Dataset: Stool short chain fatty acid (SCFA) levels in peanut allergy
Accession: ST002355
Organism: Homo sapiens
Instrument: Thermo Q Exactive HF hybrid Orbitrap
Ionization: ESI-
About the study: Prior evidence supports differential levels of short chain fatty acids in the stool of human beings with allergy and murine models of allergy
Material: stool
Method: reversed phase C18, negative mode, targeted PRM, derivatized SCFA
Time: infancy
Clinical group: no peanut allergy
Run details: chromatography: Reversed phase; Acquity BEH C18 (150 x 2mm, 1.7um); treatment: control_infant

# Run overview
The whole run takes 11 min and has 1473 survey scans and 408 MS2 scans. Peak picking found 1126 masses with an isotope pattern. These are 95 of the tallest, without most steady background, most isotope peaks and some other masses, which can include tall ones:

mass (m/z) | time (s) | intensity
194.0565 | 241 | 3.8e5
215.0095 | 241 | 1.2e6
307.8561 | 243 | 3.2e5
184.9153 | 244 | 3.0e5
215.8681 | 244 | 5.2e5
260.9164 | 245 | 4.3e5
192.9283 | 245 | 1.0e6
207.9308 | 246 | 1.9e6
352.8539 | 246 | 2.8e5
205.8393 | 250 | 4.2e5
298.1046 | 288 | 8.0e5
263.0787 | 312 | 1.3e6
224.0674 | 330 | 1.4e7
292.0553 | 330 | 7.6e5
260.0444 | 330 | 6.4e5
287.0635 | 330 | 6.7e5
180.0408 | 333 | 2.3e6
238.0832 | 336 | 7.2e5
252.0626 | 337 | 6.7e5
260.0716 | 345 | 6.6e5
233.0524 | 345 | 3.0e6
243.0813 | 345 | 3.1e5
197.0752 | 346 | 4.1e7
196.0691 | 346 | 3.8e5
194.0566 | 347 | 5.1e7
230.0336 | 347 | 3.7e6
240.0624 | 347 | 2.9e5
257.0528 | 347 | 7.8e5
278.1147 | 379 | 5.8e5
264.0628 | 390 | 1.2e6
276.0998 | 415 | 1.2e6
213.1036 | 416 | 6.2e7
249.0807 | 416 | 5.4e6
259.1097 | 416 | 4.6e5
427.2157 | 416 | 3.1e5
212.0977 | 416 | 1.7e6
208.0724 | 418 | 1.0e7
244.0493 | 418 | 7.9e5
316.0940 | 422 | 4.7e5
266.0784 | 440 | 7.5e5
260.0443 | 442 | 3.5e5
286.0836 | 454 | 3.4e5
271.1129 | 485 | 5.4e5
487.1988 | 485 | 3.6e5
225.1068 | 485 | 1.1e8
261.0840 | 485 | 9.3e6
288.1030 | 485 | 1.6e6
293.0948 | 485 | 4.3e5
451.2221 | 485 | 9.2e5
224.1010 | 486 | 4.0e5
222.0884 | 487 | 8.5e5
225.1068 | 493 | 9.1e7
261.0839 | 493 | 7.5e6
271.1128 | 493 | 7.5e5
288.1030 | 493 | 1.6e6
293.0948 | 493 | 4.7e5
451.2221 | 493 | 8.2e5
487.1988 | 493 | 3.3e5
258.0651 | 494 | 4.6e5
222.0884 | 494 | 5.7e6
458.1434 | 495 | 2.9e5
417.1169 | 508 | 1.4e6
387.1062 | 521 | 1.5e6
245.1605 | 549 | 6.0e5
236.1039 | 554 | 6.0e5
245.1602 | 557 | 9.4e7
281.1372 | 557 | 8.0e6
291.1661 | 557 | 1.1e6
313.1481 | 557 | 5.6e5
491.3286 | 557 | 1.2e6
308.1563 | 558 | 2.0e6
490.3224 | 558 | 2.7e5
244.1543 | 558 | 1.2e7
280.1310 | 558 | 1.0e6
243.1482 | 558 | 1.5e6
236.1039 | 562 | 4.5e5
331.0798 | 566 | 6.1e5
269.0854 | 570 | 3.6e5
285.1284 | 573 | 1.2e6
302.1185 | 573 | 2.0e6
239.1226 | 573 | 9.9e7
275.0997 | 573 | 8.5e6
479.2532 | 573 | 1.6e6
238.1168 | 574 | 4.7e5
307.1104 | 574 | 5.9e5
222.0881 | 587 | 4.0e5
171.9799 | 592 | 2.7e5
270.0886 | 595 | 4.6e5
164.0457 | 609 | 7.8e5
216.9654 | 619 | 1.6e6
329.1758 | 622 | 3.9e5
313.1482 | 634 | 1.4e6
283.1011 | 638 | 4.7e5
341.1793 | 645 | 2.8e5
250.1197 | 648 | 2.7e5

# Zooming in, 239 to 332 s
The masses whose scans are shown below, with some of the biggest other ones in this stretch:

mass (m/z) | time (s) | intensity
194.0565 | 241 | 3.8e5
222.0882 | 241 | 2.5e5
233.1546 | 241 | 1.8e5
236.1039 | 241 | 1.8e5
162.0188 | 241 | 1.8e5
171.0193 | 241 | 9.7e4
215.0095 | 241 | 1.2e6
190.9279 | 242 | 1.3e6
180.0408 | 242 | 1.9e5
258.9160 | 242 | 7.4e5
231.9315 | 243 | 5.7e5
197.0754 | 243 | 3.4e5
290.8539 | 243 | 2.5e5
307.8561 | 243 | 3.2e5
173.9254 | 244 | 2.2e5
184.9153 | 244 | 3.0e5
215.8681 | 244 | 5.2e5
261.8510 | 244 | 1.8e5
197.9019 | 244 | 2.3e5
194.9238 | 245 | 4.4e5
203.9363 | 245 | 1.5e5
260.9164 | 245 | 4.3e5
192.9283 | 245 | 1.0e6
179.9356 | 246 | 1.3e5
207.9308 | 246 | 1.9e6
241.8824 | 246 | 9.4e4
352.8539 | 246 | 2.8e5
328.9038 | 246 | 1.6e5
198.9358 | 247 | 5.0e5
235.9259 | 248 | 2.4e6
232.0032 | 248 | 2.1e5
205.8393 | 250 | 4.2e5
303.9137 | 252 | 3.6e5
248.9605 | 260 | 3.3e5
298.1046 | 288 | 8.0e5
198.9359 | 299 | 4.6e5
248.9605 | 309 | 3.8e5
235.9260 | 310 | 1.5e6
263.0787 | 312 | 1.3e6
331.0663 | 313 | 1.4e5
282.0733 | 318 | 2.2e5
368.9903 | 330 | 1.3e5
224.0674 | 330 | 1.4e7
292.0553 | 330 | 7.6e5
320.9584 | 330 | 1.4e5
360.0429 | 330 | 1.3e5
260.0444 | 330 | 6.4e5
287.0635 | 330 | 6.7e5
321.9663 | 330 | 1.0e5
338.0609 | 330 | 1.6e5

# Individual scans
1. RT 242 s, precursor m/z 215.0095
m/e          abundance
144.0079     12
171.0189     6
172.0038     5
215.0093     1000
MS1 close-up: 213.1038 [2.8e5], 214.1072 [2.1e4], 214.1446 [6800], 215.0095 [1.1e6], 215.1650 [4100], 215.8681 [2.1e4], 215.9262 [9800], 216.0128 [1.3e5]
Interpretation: Losses from the precursor: HNCO to 172.0038, CO2 to 171.0189. C10H3N2O4-; most likely C10H4N2O4 as [M-H]-. No structure assigned.
Ranked candidates for C10H4N2O4 [M-H]-:
- pyrrolo[3,4-f]isoindole-1,3,5,7-tetrone, O=c1[nH]c(=O)c2cc3c(=O)[nH]c(=O)c3cc12 48%
- 3,5-diiminofuro[3,4-f][2]benzofuran-1,7-dione, N=c1oc(=O)c2cc3c(=O)oc(=N)c3cc12 4%
- none of these 48%

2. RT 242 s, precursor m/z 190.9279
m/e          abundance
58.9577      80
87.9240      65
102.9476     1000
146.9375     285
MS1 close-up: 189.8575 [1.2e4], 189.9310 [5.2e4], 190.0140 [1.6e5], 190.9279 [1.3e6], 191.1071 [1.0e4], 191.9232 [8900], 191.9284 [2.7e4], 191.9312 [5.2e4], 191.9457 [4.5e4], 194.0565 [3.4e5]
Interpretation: Likely inorganic or metal-containing ion.

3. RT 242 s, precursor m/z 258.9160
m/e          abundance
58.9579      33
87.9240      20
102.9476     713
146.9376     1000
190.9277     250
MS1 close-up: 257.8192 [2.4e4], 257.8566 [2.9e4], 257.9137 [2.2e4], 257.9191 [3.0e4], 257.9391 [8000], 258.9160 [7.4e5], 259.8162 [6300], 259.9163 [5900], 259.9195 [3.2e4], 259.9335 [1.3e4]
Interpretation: Likely inorganic or metal-containing ion.

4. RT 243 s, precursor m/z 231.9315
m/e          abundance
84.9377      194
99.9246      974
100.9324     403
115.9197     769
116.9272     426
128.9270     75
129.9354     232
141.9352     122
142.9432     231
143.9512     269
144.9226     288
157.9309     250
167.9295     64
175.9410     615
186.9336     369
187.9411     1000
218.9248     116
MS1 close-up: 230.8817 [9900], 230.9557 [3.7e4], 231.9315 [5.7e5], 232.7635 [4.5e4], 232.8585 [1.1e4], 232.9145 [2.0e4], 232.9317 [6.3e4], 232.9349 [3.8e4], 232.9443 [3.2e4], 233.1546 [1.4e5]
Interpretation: Likely inorganic or metal-containing ion.

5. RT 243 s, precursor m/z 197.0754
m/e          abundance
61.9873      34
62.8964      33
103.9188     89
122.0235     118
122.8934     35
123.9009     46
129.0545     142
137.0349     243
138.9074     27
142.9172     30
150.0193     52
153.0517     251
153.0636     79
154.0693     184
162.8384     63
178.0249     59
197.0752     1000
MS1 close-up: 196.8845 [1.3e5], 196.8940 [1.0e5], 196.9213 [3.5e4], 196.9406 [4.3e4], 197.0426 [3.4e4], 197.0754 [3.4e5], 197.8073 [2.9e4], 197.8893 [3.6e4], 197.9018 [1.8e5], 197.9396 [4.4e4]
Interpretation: Losses from the precursor: HNCO to 154.0693. The spectrum may be mixed.

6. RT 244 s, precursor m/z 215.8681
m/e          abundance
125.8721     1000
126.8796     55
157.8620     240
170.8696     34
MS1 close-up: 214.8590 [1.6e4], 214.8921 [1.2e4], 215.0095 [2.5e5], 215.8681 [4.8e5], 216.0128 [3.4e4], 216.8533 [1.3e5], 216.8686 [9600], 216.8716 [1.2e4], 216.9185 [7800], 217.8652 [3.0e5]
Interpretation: Likely inorganic or metal-containing ion.

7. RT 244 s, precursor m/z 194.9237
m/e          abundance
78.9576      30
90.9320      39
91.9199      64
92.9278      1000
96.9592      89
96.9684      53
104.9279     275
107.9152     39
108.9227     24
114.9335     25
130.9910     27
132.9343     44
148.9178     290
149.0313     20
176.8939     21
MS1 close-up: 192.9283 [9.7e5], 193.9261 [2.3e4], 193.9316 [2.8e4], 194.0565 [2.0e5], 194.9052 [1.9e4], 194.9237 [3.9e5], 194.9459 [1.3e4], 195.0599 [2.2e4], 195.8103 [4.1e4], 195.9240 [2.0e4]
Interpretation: Likely inorganic or metal-containing ion.

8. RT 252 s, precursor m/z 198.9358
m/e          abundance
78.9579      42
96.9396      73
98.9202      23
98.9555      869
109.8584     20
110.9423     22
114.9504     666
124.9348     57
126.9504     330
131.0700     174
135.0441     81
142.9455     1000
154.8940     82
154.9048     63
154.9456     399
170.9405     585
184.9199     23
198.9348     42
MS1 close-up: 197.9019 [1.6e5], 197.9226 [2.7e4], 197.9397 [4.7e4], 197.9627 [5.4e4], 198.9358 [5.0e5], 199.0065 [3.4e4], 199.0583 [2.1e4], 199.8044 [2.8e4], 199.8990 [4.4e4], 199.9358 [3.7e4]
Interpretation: Likely inorganic or metal-containing ion.

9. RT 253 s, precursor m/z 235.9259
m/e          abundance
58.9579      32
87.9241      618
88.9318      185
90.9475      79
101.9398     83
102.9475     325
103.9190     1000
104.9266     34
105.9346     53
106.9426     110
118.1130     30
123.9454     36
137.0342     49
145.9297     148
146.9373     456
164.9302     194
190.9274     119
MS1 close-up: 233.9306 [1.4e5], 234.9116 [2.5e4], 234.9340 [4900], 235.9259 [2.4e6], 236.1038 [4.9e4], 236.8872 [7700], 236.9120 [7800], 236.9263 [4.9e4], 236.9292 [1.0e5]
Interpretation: Likely inorganic or metal-containing ion.

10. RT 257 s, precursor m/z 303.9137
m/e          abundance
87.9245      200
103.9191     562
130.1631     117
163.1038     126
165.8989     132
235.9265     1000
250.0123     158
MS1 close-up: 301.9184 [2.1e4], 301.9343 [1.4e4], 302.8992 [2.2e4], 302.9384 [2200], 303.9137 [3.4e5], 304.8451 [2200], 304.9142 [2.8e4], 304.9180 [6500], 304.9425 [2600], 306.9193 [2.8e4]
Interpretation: Likely inorganic or metal-containing ion.

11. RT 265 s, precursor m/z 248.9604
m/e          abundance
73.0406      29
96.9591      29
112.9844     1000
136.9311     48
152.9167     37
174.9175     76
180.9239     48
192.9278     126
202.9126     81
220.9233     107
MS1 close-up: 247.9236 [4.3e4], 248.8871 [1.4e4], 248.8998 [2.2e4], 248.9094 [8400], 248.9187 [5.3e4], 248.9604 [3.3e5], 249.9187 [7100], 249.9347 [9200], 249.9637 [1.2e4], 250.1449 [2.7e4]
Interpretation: Likely inorganic or metal-containing ion.

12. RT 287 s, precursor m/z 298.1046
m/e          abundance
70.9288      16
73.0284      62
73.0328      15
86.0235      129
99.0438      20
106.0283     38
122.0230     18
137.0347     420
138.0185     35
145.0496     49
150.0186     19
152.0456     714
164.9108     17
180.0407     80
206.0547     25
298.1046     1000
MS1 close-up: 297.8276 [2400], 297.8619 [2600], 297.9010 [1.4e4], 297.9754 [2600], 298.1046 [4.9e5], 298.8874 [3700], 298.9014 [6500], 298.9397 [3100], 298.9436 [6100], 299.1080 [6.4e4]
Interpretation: Losses from the precursor: C6H10O4 to 152.0456. Formula candidates: C12H16N3O6- 0.18.

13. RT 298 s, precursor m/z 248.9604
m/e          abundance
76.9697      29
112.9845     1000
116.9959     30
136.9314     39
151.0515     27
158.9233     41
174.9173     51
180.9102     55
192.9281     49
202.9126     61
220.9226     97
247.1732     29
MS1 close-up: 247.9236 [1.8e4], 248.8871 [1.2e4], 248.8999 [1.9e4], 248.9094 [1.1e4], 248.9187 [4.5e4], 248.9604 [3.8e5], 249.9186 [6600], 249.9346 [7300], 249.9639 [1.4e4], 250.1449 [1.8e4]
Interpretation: Likely inorganic or metal-containing ion.

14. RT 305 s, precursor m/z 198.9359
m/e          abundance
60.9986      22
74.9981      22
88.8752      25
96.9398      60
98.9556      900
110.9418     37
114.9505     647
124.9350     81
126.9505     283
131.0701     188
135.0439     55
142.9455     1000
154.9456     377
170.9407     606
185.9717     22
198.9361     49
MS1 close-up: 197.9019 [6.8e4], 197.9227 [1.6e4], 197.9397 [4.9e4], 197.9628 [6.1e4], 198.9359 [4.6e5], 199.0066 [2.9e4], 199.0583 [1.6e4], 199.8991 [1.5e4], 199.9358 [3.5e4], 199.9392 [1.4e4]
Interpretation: Likely inorganic or metal-containing ion.

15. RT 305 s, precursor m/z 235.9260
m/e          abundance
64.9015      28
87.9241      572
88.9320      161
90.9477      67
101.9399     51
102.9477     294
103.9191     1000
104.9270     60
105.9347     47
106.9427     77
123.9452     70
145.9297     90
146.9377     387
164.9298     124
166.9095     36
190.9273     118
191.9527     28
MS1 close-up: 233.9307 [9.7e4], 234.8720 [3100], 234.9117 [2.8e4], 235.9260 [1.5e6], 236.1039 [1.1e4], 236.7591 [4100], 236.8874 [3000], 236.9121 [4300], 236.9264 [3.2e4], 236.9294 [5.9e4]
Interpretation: Likely inorganic or metal-containing ion.

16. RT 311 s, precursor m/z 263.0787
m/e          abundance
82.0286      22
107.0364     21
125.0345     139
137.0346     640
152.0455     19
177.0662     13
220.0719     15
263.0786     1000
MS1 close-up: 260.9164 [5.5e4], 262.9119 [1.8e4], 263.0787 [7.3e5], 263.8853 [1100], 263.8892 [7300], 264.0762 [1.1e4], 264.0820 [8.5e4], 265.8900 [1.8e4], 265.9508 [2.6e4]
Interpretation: Tentative composition C11H11N4O4-.

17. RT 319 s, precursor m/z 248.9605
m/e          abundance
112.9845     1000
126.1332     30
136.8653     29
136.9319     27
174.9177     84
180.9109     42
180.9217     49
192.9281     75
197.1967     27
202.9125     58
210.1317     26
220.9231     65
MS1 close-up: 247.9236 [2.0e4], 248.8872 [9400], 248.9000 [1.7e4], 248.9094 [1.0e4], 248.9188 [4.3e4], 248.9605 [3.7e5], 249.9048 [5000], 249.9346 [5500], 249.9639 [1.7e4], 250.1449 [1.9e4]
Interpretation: Likely inorganic or metal-containing ion.

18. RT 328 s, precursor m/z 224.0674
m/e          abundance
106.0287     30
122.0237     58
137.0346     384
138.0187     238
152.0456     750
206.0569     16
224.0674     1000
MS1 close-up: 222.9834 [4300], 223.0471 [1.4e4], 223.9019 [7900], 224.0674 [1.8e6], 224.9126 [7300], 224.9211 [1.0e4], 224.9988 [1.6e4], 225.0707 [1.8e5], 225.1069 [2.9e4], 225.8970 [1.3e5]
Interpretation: [M-H]- of C9H11N3O4, probably 2-hydroxy-N'-(4-nitrophenyl)propanehydrazide, CC(O)C(=O)NNc1ccc([N+](=O)[O-])cc1. Class: Benzene and substituted derivatives.
Ranked candidates for C9H11N3O4 [M-H]-:
- 2-hydroxy-N'-(4-nitrophenyl)propanehydrazide, CC(O)C(=O)NNc1ccc([N+](=O)[O-])cc1 72%
- none of these 28%

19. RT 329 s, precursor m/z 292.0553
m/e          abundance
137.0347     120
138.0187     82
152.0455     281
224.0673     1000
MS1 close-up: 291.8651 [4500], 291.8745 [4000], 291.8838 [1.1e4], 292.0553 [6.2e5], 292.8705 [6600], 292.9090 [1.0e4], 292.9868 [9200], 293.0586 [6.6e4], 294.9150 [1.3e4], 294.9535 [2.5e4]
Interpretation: Elutes with scan 18, and the two masses fit one molecule, C9H11N3O4, as [M-H]- there and [M-H+HCOONa]- here. Tentatively 2-hydroxy-N'-(4-nitrophenyl)propanehydrazide, CC(O)C(=O)NNc1ccc([N+](=O)[O-])cc1 (C9H11N3O4, [M-H+HCOONa]-). This ion alone may not settle the call.

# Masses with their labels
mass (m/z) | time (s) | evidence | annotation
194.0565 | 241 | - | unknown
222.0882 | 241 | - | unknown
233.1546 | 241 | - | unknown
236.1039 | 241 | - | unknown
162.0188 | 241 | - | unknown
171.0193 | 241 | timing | probably an in-source fragment of the molecule that gives 215.0095 (C10H4N2O4)
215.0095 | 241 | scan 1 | probably C10H4N2O4 [M-H]-
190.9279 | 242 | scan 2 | probably an inorganic or metal-containing ion
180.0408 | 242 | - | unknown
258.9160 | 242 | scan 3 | probably an inorganic or metal-containing ion
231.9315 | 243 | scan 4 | probably an inorganic or metal-containing ion
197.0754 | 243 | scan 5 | unknown
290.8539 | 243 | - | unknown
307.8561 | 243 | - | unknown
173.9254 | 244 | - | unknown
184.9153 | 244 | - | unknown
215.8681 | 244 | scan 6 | probably an inorganic or metal-containing ion
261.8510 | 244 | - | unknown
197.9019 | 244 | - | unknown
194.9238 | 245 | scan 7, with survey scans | probably an isotope peak of 192.9283
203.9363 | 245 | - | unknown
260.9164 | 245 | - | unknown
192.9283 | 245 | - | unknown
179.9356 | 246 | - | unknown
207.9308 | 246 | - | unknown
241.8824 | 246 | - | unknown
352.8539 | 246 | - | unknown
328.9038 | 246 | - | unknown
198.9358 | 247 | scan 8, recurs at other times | probably an inorganic or metal-containing ion (perhaps background, or a peak's tail)
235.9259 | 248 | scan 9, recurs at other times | probably an inorganic or metal-containing ion (perhaps background, or a peak's tail)
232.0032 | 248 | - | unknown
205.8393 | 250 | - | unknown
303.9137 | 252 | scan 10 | probably an inorganic or metal-containing ion
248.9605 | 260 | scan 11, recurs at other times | probably an inorganic or metal-containing ion (perhaps background, or a peak's tail)
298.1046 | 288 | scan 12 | unknown
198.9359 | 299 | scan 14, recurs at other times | probably an inorganic or metal-containing ion (perhaps background, or a peak's tail)
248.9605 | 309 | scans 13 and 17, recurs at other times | probably an inorganic or metal-containing ion (perhaps background, or a peak's tail)
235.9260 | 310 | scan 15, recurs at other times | probably an inorganic or metal-containing ion (perhaps background, or a peak's tail)
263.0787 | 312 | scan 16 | tentatively C11H11N4O4-
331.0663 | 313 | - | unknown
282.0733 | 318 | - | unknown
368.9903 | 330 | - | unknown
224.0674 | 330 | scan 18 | likely 2-hydroxy-N'-(4-nitrophenyl)propanehydrazide, C9H11N3O4 [M-H]-
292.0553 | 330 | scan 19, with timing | probably [M-H+HCOONa]- of the molecule that gives 224.0674 (likely 2-hydroxy-N'-(4-nitrophenyl)propanehydrazide)
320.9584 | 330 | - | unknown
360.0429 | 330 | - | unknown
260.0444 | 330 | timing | probably [M+Cl]- of the molecule that gives 224.0674 (likely 2-hydroxy-N'-(4-nitrophenyl)propanehydrazide)
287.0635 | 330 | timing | probably [M+NO3]- of the molecule that gives 224.0674 (likely 2-hydroxy-N'-(4-nitrophenyl)propanehydrazide)
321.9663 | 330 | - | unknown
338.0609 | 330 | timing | probably [M+CF3COO]- of the molecule that gives 224.0674 (likely 2-hydroxy-N'-(4-nitrophenyl)propanehydrazide)

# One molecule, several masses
- At 241 s, 2 masses probably come from one molecule, C10H4N2O4: 215.0095 [M-H]- and 171.0193 fragment.
- At 330 s, 5 masses probably come from one molecule, likely 2-hydroxy-N'-(4-nitrophenyl)propanehydrazide (C9H11N3O4): 224.0674 [M-H]-, 260.0444 [M+Cl]-, 287.0635 [M+NO3]-, 292.0553 [M-H+HCOONa]- and 338.0609 [M+CF3COO]-.